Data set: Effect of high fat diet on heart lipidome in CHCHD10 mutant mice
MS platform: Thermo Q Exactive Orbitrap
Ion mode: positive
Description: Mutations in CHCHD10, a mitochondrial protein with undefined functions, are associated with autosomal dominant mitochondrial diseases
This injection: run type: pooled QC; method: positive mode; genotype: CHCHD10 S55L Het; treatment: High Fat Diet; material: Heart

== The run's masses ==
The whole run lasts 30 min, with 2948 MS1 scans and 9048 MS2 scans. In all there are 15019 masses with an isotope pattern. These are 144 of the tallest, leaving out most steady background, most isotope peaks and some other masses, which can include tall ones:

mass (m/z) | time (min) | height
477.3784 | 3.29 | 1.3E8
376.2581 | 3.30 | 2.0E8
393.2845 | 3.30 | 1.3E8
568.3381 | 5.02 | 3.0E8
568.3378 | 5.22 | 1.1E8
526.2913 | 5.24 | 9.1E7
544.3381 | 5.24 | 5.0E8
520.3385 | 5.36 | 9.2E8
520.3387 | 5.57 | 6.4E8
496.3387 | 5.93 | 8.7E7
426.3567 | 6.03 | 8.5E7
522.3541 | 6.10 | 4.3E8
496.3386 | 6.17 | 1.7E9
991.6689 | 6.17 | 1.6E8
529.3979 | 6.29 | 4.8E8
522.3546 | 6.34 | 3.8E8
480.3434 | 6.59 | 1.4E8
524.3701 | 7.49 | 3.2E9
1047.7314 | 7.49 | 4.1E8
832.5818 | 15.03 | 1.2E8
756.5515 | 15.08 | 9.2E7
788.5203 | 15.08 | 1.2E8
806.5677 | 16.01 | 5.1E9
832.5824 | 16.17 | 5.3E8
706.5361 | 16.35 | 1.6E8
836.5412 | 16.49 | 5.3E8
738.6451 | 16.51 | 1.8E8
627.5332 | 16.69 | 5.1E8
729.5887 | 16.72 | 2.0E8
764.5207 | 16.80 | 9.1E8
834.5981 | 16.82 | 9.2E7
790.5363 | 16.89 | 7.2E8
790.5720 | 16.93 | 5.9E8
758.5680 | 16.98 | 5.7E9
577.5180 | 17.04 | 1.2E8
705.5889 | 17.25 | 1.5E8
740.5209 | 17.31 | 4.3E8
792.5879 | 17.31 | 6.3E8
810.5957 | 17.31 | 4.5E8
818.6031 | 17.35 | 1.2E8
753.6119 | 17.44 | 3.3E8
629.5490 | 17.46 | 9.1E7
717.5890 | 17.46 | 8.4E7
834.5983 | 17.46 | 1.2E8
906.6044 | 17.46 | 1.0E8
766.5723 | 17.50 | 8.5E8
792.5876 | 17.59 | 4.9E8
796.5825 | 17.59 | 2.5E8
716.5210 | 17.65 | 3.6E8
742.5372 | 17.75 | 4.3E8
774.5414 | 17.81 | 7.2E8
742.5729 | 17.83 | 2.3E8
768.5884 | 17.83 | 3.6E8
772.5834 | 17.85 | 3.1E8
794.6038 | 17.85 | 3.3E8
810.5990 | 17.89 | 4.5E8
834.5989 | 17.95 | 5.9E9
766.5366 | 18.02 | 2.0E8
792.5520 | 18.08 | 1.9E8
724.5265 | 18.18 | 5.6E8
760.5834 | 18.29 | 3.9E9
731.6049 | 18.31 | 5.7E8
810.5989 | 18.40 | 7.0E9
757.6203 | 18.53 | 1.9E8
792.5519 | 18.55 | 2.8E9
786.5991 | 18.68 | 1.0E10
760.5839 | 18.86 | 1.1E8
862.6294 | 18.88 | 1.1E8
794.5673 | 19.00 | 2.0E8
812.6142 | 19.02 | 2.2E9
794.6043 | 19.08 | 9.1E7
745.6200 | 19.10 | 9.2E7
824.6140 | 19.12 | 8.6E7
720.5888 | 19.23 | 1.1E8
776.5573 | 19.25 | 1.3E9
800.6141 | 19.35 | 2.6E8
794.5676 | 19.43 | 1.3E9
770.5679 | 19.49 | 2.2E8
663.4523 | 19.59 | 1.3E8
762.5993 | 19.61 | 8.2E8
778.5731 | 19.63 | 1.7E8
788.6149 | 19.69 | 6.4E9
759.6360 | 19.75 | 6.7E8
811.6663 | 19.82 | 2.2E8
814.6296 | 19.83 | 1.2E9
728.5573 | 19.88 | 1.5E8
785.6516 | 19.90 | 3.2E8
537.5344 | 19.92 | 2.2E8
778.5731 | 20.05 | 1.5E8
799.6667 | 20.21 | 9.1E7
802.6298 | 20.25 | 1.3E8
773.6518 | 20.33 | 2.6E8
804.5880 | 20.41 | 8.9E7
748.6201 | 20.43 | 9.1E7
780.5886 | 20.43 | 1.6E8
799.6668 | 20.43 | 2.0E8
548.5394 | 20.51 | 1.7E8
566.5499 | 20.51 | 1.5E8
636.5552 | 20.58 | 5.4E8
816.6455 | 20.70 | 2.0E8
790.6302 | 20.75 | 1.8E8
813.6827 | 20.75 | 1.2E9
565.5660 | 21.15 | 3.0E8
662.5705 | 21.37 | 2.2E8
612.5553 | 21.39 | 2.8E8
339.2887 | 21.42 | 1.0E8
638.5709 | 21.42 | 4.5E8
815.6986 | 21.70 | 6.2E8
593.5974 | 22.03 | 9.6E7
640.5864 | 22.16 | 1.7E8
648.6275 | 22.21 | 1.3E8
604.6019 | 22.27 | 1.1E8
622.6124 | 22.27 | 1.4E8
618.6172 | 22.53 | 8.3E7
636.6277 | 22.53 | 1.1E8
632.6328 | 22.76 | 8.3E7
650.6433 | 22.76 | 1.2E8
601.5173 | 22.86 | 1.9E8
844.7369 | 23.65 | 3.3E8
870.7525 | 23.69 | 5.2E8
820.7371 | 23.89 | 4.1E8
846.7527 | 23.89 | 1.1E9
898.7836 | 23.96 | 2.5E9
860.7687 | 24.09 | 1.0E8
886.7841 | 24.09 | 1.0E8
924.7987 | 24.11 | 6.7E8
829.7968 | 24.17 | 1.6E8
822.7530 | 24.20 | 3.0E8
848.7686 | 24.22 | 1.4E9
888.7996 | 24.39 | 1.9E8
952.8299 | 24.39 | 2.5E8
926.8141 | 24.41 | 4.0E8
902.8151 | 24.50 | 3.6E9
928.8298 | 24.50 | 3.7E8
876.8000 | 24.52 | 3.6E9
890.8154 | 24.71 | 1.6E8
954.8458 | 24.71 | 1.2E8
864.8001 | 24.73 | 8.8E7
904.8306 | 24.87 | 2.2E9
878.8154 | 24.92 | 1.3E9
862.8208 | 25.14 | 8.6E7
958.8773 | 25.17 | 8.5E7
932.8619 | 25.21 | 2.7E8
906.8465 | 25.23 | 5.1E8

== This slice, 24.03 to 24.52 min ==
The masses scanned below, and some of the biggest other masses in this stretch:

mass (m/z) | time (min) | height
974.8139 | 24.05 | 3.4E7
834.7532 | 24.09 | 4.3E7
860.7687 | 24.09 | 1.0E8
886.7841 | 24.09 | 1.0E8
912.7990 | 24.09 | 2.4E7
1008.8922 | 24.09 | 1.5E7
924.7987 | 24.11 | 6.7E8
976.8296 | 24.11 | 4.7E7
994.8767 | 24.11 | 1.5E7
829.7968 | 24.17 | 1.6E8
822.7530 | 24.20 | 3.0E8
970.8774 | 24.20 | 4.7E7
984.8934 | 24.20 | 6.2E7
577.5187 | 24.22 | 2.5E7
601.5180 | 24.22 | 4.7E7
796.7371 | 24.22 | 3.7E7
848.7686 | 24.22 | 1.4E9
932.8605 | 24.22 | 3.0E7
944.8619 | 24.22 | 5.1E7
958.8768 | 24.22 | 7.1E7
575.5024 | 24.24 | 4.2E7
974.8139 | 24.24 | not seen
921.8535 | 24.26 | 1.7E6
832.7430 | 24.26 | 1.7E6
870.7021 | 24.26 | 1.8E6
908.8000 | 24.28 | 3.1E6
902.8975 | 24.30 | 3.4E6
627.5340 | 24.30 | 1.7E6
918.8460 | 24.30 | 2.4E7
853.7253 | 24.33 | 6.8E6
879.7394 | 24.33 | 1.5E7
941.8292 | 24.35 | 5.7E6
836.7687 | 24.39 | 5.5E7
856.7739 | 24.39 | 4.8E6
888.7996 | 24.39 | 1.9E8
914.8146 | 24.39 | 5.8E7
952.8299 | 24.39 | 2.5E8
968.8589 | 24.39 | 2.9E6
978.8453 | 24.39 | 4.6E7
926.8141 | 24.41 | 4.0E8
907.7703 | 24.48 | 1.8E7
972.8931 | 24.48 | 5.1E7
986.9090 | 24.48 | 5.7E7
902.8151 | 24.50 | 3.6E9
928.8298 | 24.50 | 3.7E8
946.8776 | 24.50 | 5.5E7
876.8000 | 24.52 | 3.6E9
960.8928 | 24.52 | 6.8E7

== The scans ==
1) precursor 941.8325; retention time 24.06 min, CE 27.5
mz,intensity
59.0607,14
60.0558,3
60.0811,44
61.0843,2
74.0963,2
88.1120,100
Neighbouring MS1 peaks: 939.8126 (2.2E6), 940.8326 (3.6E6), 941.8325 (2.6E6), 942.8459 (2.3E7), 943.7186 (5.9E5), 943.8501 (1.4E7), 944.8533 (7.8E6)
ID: Fragments with one fitting formula: 88.1120 C5H14N+, 60.0811 C3H10N+, 59.0607 C2H7N2+.

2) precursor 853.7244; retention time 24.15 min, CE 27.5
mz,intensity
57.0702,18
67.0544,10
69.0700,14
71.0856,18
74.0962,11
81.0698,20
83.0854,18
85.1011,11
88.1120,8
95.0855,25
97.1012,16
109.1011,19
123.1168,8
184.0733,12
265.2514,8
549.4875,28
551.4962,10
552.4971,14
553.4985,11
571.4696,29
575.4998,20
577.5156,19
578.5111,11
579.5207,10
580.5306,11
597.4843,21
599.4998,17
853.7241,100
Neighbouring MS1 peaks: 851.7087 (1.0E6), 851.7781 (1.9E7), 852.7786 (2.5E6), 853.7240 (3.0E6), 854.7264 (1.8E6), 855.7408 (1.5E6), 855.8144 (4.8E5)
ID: Fragments with one fitting formula: 123.1168 C9H15+, 109.1011 C8H13+, 97.1012 C7H13+, 95.0855 C7H11+, 88.1120 C5H14N+, 85.1011 C6H13+, 83.0854 C6H11+, 81.0698 C6H9+, 74.0962 C4H12N+, 71.0856 C5H11+, 69.0700 C5H9+, 67.0544 C5H7+, 57.0702 C4H9+.

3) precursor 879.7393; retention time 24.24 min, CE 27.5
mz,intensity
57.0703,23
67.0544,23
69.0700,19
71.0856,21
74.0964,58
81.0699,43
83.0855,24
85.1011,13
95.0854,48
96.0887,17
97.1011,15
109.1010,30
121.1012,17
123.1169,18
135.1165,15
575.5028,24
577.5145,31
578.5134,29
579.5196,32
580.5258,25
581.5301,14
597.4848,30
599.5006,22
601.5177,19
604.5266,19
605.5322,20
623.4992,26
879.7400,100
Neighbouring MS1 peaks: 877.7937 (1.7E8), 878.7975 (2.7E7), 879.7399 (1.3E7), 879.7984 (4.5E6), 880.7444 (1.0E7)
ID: Ion formula C55H100NaO6+; adduct and structure open. Estimated probability 0.92. Class: Glycerolipids.
Peak formulas, by exact mass:
  879.7400 C55H100NaO6+ (precursor)
  623.4992 C39H68NaO4+
  581.5301 C40H69O2+
  577.5145 C35H70NaO4+
  575.5028 C37H67O4+
  135.1165 C10H15+
  123.1169 C9H15+
  121.1012 C9H13+
  109.1010 C8H13+
  97.1011 C7H13+
  95.0854 C7H11+
  85.1011 C6H13+
  83.0855 C6H11+
  81.0699 C6H9+
  71.0856 C5H11+
  69.0700 C5H9+
  67.0544 C5H7+
  57.0703 C4H9+

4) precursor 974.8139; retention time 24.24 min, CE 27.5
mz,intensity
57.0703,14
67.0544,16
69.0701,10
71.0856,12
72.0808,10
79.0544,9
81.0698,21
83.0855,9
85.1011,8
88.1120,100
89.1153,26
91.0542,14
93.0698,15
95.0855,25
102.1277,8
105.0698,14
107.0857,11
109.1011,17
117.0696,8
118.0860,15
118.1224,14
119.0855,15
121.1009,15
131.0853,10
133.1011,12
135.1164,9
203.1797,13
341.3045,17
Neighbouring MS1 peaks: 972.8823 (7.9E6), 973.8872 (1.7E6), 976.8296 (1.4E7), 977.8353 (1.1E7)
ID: Tentative composition C63H108NO6+. Estimated probability 0.70.
Peak formulas, by exact mass:
  341.3045 C21H41O3+
  203.1797 C15H23+
  135.1164 C10H15+
  133.1011 C10H13+
  131.0853 C10H11+
  121.1009 C9H13+
  119.0855 C9H11+
  117.0696 C9H9+
  109.1011 C8H13+
  107.0857 C8H11+
  105.0698 C8H9+
  95.0855 C7H11+
  93.0698 C7H9+
  91.0542 C7H7+
  85.1011 C6H13+
  83.0855 C6H11+
  81.0698 C6H9+
  79.0544 C6H7+
  71.0856 C5H11+
  69.0701 C5H9+
  67.0544 C5H7+
  57.0703 C4H9+

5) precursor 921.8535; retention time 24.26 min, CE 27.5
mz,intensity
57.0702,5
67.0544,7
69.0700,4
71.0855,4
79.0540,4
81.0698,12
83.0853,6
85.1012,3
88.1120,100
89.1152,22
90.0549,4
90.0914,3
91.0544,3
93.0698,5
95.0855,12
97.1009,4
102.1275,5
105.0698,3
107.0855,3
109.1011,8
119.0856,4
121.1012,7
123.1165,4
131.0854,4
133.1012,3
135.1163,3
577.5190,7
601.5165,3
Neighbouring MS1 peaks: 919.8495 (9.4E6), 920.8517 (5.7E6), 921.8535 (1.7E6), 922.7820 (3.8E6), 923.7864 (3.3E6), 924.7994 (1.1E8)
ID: Fragments with one fitting formula: 121.1012 C9H13+, 109.1011 C8H13+, 102.1275 C6H16N+, 95.0855 C7H11+, 93.0698 C7H9+, 88.1120 C5H14N+, 83.0853 C6H11+, 81.0698 C6H9+, 67.0544 C5H7+.

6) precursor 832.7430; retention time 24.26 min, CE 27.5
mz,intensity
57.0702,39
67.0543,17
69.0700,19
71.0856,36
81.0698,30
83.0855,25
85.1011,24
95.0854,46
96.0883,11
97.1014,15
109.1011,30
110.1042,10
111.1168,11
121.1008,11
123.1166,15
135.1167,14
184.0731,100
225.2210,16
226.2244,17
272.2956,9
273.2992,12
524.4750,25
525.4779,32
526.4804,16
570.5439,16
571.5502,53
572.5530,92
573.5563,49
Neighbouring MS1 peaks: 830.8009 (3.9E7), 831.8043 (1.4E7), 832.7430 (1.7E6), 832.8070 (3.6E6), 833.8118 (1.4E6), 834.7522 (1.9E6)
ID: Fragments with one fitting formula: 135.1167 C10H15+, 123.1166 C9H15+, 121.1008 C9H13+, 111.1168 C8H15+, 109.1011 C8H13+, 97.1014 C7H13+, 95.0854 C7H11+, 85.1011 C6H13+, 83.0855 C6H11+, 81.0698 C6H9+, 71.0856 C5H11+, 69.0700 C5H9+, 67.0543 C5H7+, 57.0702 C4H9+. The spectrum may be mixed.

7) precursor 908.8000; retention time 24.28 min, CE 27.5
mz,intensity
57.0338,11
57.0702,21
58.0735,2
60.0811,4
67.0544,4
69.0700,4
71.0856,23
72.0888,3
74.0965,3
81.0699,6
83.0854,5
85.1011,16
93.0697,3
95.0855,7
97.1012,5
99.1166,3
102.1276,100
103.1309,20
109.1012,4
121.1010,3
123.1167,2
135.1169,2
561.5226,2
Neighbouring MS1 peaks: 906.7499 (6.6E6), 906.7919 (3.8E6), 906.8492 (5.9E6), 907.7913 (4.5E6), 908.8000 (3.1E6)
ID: Tentative composition C59H106NO5+. Estimated probability 0.63.
Peak formulas, by exact mass:
  109.1012 C8H13+
  97.1012 C7H13+
  95.0855 C7H11+
  85.1011 C6H13+
  83.0854 C6H11+
  81.0699 C6H9+
  71.0856 C5H11+
  69.0700 C5H9+
  67.0544 C5H7+
  57.0702 C4H9+
  57.0338 C3H5O+

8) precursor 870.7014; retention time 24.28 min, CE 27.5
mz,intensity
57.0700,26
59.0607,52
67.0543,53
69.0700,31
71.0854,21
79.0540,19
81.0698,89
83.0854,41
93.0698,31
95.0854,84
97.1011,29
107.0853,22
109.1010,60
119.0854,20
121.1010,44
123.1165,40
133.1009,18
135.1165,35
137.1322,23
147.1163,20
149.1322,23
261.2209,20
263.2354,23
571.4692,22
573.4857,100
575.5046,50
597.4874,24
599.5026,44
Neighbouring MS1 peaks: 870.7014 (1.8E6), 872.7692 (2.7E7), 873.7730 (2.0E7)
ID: Fragments with one fitting formula: 149.1322 C11H17+, 147.1163 C11H15+, 137.1322 C10H17+, 135.1165 C10H15+, 133.1009 C10H13+, 123.1165 C9H15+, 121.1010 C9H13+, 119.0854 C9H11+, 109.1010 C8H13+, 107.0853 C8H11+, 97.1011 C7H13+, 95.0854 C7H11+, 93.0698 C7H9+, 83.0854 C6H11+, 81.0698 C6H9+, 79.0540 C6H7+, 71.0854 C5H11+, 69.0700 C5H9+, 67.0543 C5H7+, 59.0607 C2H7N2+, 57.0700 C4H9+.

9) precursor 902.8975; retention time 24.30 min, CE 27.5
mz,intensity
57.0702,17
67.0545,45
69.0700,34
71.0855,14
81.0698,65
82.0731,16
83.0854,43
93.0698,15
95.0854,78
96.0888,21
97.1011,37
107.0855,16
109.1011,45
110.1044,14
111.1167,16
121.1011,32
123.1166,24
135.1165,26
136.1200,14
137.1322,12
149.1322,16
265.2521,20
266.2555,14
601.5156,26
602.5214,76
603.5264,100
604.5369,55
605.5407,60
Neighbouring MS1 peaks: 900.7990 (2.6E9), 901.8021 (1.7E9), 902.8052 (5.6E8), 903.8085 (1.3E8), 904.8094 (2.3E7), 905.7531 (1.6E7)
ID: Fragments with one fitting formula: 149.1322 C11H17+, 137.1322 C10H17+, 135.1165 C10H15+, 123.1166 C9H15+, 121.1011 C9H13+, 111.1167 C8H15+, 109.1011 C8H13+, 107.0855 C8H11+, 97.1011 C7H13+, 95.0854 C7H11+, 93.0698 C7H9+, 83.0854 C6H11+, 81.0698 C6H9+, 71.0855 C5H11+, 69.0700 C5H9+, 67.0545 C5H7+, 57.0702 C4H9+. The spectrum may be mixed.

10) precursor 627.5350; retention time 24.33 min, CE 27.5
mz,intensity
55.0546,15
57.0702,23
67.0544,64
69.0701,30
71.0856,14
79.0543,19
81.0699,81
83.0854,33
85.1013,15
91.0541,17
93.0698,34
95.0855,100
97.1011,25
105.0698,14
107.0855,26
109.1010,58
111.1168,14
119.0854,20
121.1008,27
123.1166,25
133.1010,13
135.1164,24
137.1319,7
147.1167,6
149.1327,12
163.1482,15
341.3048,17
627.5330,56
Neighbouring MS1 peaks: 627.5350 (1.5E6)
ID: C41H71O4+; most likely C41H72O5 as [M+H-H2O]+. No structure assigned. Estimated probability 0.87. Class: Glycerolipids.
Peak formulas, by exact mass:
  627.5330 C41H71O4+ (precursor)
  341.3048 C21H41O3+
  163.1482 C12H19+
  149.1327 C11H17+
  147.1167 C11H15+
  137.1319 C10H17+
  135.1164 C10H15+
  133.1010 C10H13+
  123.1166 C9H15+
  121.1008 C9H13+
  119.0854 C9H11+
  111.1168 C8H15+
  109.1010 C8H13+
  107.0855 C8H11+
  105.0698 C8H9+
  97.1011 C7H13+
  95.0855 C7H11+
  93.0698 C7H9+
  91.0541 C7H7+
  85.1013 C6H13+
  83.0854 C6H11+
  81.0699 C6H9+
  79.0543 C6H7+
  71.0856 C5H11+
  69.0701 C5H9+
  67.0544 C5H7+
  57.0702 C4H9+
  55.0546 C4H7+

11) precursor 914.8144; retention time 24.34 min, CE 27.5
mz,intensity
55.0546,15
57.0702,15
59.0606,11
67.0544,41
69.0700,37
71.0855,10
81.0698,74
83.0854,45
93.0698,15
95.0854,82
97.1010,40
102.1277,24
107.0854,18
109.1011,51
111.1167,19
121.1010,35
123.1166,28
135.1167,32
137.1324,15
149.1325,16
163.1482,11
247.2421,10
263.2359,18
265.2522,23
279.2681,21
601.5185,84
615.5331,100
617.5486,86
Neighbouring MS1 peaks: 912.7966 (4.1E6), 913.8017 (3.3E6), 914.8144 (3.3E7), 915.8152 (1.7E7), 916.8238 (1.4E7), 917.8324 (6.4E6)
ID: Ion formula C58H108NO6+; adduct and structure open. Estimated probability 0.99. Class: Glycerolipids.
Peak formulas, by exact mass:
  617.5486 C40H73O4+
  615.5331 C40H71O4+
  601.5185 C39H69O4+
  279.2681 C19H35O+
  265.2522 C18H33O+
  263.2359 C18H31O+
  247.2421 C18H31+
  163.1482 C12H19+
  149.1325 C11H17+
  137.1324 C10H17+
  135.1167 C10H15+
  123.1166 C9H15+
  121.1010 C9H13+
  111.1167 C8H15+
  109.1011 C8H13+
  107.0854 C8H11+
  97.1010 C7H13+
  95.0854 C7H11+
  93.0698 C7H9+
  83.0854 C6H11+
  81.0698 C6H9+
  71.0855 C5H11+
  69.0700 C5H9+
  67.0544 C5H7+
  57.0702 C4H9+
  55.0546 C4H7+

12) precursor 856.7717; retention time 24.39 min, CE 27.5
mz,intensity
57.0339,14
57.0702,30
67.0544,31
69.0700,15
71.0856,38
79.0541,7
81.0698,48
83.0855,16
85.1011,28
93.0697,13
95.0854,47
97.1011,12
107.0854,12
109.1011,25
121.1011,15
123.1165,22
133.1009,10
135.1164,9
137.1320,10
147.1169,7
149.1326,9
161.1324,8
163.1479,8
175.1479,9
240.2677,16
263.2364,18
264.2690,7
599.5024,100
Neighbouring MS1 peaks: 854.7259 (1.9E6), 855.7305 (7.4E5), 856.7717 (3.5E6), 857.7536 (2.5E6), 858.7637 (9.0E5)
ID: Fragments with one fitting formula: 163.1479 C12H19+, 161.1324 C12H17+, 149.1326 C11H17+, 147.1169 C11H15+, 137.1320 C10H17+, 135.1164 C10H15+, 133.1009 C10H13+, 123.1165 C9H15+, 121.1011 C9H13+, 109.1011 C8H13+, 107.0854 C8H11+, 97.1011 C7H13+, 95.0854 C7H11+, 93.0697 C7H9+, 85.1011 C6H13+, 83.0855 C6H11+, 81.0698 C6H9+, 79.0541 C6H7+, 71.0856 C5H11+, 69.0700 C5H9+, 67.0544 C5H7+, 57.0702 C4H9+, 57.0339 C3H5O+.

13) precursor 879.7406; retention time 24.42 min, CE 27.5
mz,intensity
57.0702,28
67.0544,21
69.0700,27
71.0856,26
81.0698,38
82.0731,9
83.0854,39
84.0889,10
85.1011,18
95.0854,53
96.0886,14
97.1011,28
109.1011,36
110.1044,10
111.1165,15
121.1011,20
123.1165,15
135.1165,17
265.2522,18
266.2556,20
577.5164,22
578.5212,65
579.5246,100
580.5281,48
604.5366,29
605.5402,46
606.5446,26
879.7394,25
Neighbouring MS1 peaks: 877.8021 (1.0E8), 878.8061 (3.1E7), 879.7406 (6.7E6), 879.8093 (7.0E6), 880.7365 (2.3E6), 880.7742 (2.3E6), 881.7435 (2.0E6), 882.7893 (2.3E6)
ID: Ion formula C55H100NaO6+; adduct and structure open. Estimated probability 0.90. Class: Glycerolipids. A better scan would help confirm this. The spectrum may be mixed.
Peak formulas, by exact mass:
  879.7394 C55H100NaO6+ (precursor)
  265.2522 C18H33O+
  135.1165 C10H15+
  123.1165 C9H15+
  121.1011 C9H13+
  111.1165 C8H15+
  109.1011 C8H13+
  97.1011 C7H13+
  95.0854 C7H11+
  85.1011 C6H13+
  83.0854 C6H11+
  81.0698 C6H9+
  71.0856 C5H11+
  69.0700 C5H9+
  67.0544 C5H7+
  57.0702 C4H9+

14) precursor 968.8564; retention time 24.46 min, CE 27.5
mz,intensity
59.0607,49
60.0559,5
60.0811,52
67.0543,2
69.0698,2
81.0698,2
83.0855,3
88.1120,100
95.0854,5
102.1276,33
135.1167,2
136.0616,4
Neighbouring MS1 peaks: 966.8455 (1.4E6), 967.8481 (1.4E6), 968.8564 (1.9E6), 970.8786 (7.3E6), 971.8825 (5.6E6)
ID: Fragments with one fitting formula: 102.1276 C6H16N+, 95.0854 C7H11+, 88.1120 C5H14N+, 60.0811 C3H10N+, 59.0607 C2H7N2+.

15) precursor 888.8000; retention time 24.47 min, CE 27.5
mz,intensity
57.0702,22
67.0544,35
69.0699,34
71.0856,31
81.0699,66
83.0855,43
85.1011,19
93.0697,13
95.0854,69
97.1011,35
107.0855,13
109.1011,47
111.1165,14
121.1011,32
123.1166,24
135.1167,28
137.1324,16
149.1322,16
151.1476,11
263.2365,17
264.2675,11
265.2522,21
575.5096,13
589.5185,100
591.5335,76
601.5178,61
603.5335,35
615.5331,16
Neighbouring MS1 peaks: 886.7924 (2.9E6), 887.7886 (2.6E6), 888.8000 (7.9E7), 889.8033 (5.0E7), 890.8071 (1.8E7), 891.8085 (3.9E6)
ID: Lipid: TG 53:3 (C56H102O6, [M+NH4]+).
Peak formulas, by exact mass:
  615.5331 C40H71O4+
  603.5335 C39H71O4+
  601.5178 C39H69O4+
  591.5335 C38H71O4+
  589.5185 C38H69O4+
  265.2522 C18H33O+
  264.2675 C18H34N+
  263.2365 C18H31O+
  151.1476 C11H19+
  149.1322 C11H17+
  137.1324 C10H17+
  135.1167 C10H15+
  123.1166 C9H15+
  121.1011 C9H13+
  111.1165 C8H15+
  109.1011 C8H13+
  107.0855 C8H11+
  97.1011 C7H13+
  95.0854 C7H11+
  93.0697 C7H9+
  85.1011 C6H13+
  83.0855 C6H11+
  81.0699 C6H9+
  71.0856 C5H11+
  69.0699 C5H9+
  67.0544 C5H7+
  57.0702 C4H9+

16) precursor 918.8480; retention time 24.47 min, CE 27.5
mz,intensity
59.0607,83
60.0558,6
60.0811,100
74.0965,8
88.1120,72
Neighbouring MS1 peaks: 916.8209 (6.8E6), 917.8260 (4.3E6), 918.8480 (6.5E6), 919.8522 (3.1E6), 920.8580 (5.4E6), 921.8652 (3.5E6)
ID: Tentative composition C58H112NO6+. Estimated probability 0.89. Class: Glycerolipids. A better scan would help confirm this.

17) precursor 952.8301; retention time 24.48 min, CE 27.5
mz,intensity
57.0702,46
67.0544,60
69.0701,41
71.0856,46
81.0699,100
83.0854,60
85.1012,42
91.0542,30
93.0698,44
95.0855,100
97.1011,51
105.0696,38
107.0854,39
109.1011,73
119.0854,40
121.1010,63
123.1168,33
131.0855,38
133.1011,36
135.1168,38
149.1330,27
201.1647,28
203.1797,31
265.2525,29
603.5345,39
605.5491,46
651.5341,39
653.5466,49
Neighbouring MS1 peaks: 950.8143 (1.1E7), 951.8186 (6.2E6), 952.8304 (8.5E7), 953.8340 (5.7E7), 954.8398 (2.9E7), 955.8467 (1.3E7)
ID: [M+NH4]+ of TG 58:6, C61H106O6 (rule-based lipid annotation).
Peak formulas, by exact mass:
  651.5341 C43H71O4+
  605.5491 C39H73O4+
  603.5345 C39H71O4+
  265.2525 C18H33O+
  203.1797 C15H23+
  149.1330 C11H17+
  135.1168 C10H15+
  133.1011 C10H13+
  131.0855 C10H11+
  123.1168 C9H15+
  121.1010 C9H13+
  119.0854 C9H11+
  109.1011 C8H13+
  107.0854 C8H11+
  105.0696 C8H9+
  97.1011 C7H13+
  95.0855 C7H11+
  93.0698 C7H9+
  91.0542 C7H7+
  85.1012 C6H13+
  83.0854 C6H11+
  81.0699 C6H9+
  71.0856 C5H11+
  69.0701 C5H9+
  67.0544 C5H7+
  57.0702 C4H9+

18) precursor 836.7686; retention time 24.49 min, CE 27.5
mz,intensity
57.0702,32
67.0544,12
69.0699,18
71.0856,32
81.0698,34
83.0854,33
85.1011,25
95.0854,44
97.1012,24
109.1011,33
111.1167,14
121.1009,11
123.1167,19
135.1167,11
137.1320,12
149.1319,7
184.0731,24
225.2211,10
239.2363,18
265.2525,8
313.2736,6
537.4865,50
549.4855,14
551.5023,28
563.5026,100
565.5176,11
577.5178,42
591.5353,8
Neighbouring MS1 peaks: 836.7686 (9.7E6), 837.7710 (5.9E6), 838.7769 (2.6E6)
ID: [M+NH4]+ of TG 49:1, C52H98O6 (rule-based lipid annotation).
Peak formulas, by exact mass:
  591.5353 C38H71O4+
  577.5178 C37H69O4+
  565.5176 C36H69O4+
  563.5026 C36H67O4+
  551.5023 C35H67O4+
  549.4855 C35H65O4+
  537.4865 C34H65O4+
  313.2736 C19H37O3+
  265.2525 C18H33O+
  239.2363 C16H31O+
  225.2211 C15H29O+
  149.1319 C11H17+
  137.1320 C10H17+
  135.1167 C10H15+
  123.1167 C9H15+
  121.1009 C9H13+
  111.1167 C8H15+
  109.1011 C8H13+
  97.1012 C7H13+
  95.0854 C7H11+
  85.1011 C6H13+
  83.0854 C6H11+
  81.0698 C6H9+
  71.0856 C5H11+
  69.0699 C5H9+
  67.0544 C5H7+
  57.0702 C4H9+

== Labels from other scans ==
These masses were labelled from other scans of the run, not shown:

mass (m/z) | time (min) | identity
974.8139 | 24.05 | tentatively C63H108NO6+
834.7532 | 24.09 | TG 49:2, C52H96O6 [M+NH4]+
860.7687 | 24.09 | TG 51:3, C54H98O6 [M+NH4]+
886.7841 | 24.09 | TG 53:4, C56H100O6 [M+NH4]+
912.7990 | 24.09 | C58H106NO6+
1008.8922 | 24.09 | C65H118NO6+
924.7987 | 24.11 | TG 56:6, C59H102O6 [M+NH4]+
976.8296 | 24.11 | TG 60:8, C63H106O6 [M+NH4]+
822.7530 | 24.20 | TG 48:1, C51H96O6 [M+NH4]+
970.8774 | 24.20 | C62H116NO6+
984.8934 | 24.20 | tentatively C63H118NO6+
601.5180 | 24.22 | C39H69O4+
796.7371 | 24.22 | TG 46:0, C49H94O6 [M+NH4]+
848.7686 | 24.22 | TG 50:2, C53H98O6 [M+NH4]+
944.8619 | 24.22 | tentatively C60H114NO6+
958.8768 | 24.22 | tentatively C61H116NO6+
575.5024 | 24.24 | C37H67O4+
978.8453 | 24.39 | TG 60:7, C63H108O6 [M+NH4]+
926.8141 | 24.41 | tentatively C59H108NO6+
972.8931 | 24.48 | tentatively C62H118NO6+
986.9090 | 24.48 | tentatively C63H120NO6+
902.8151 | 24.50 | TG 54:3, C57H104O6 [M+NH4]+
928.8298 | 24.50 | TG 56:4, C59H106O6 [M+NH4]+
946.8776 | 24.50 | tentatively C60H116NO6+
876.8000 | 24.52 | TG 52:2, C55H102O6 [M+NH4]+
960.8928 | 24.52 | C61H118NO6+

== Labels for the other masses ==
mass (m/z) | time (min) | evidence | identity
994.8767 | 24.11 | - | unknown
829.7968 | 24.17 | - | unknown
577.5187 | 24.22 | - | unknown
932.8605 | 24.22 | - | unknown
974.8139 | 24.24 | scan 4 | tentatively C63H108NO6+ (not in the survey scan, so doubtful)
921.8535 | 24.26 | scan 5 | unknown
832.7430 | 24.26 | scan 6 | unknown
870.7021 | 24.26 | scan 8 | unknown
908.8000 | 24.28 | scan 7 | tentatively C59H106NO5+
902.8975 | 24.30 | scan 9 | unknown
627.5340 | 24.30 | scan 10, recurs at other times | probably C41H72O5 [M+H-H2O]+ (perhaps background, or a peak's tail)
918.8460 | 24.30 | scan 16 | tentatively C58H112NO6+
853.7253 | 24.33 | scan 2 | unknown
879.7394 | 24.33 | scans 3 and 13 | C55H100NaO6+
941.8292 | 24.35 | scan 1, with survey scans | probably an isotope peak of 940.8301
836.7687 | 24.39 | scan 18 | TG 49:1, C52H98O6 [M+NH4]+
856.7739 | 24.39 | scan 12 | unknown
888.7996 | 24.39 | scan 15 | TG 53:3, C56H102O6 [M+NH4]+
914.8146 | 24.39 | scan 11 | C58H108NO6+
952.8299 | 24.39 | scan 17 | TG 58:6, C61H106O6 [M+NH4]+
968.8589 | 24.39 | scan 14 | unknown
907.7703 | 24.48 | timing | probably [M+Na]+ of the molecule that gives 902.8151 (TG 54:3)

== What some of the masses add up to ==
- At 24.50 min, 2 masses probably come from one molecule, TG 54:3 (C57H104O6): 902.8151 [M+NH4]+ and 907.7703 [M+Na]+.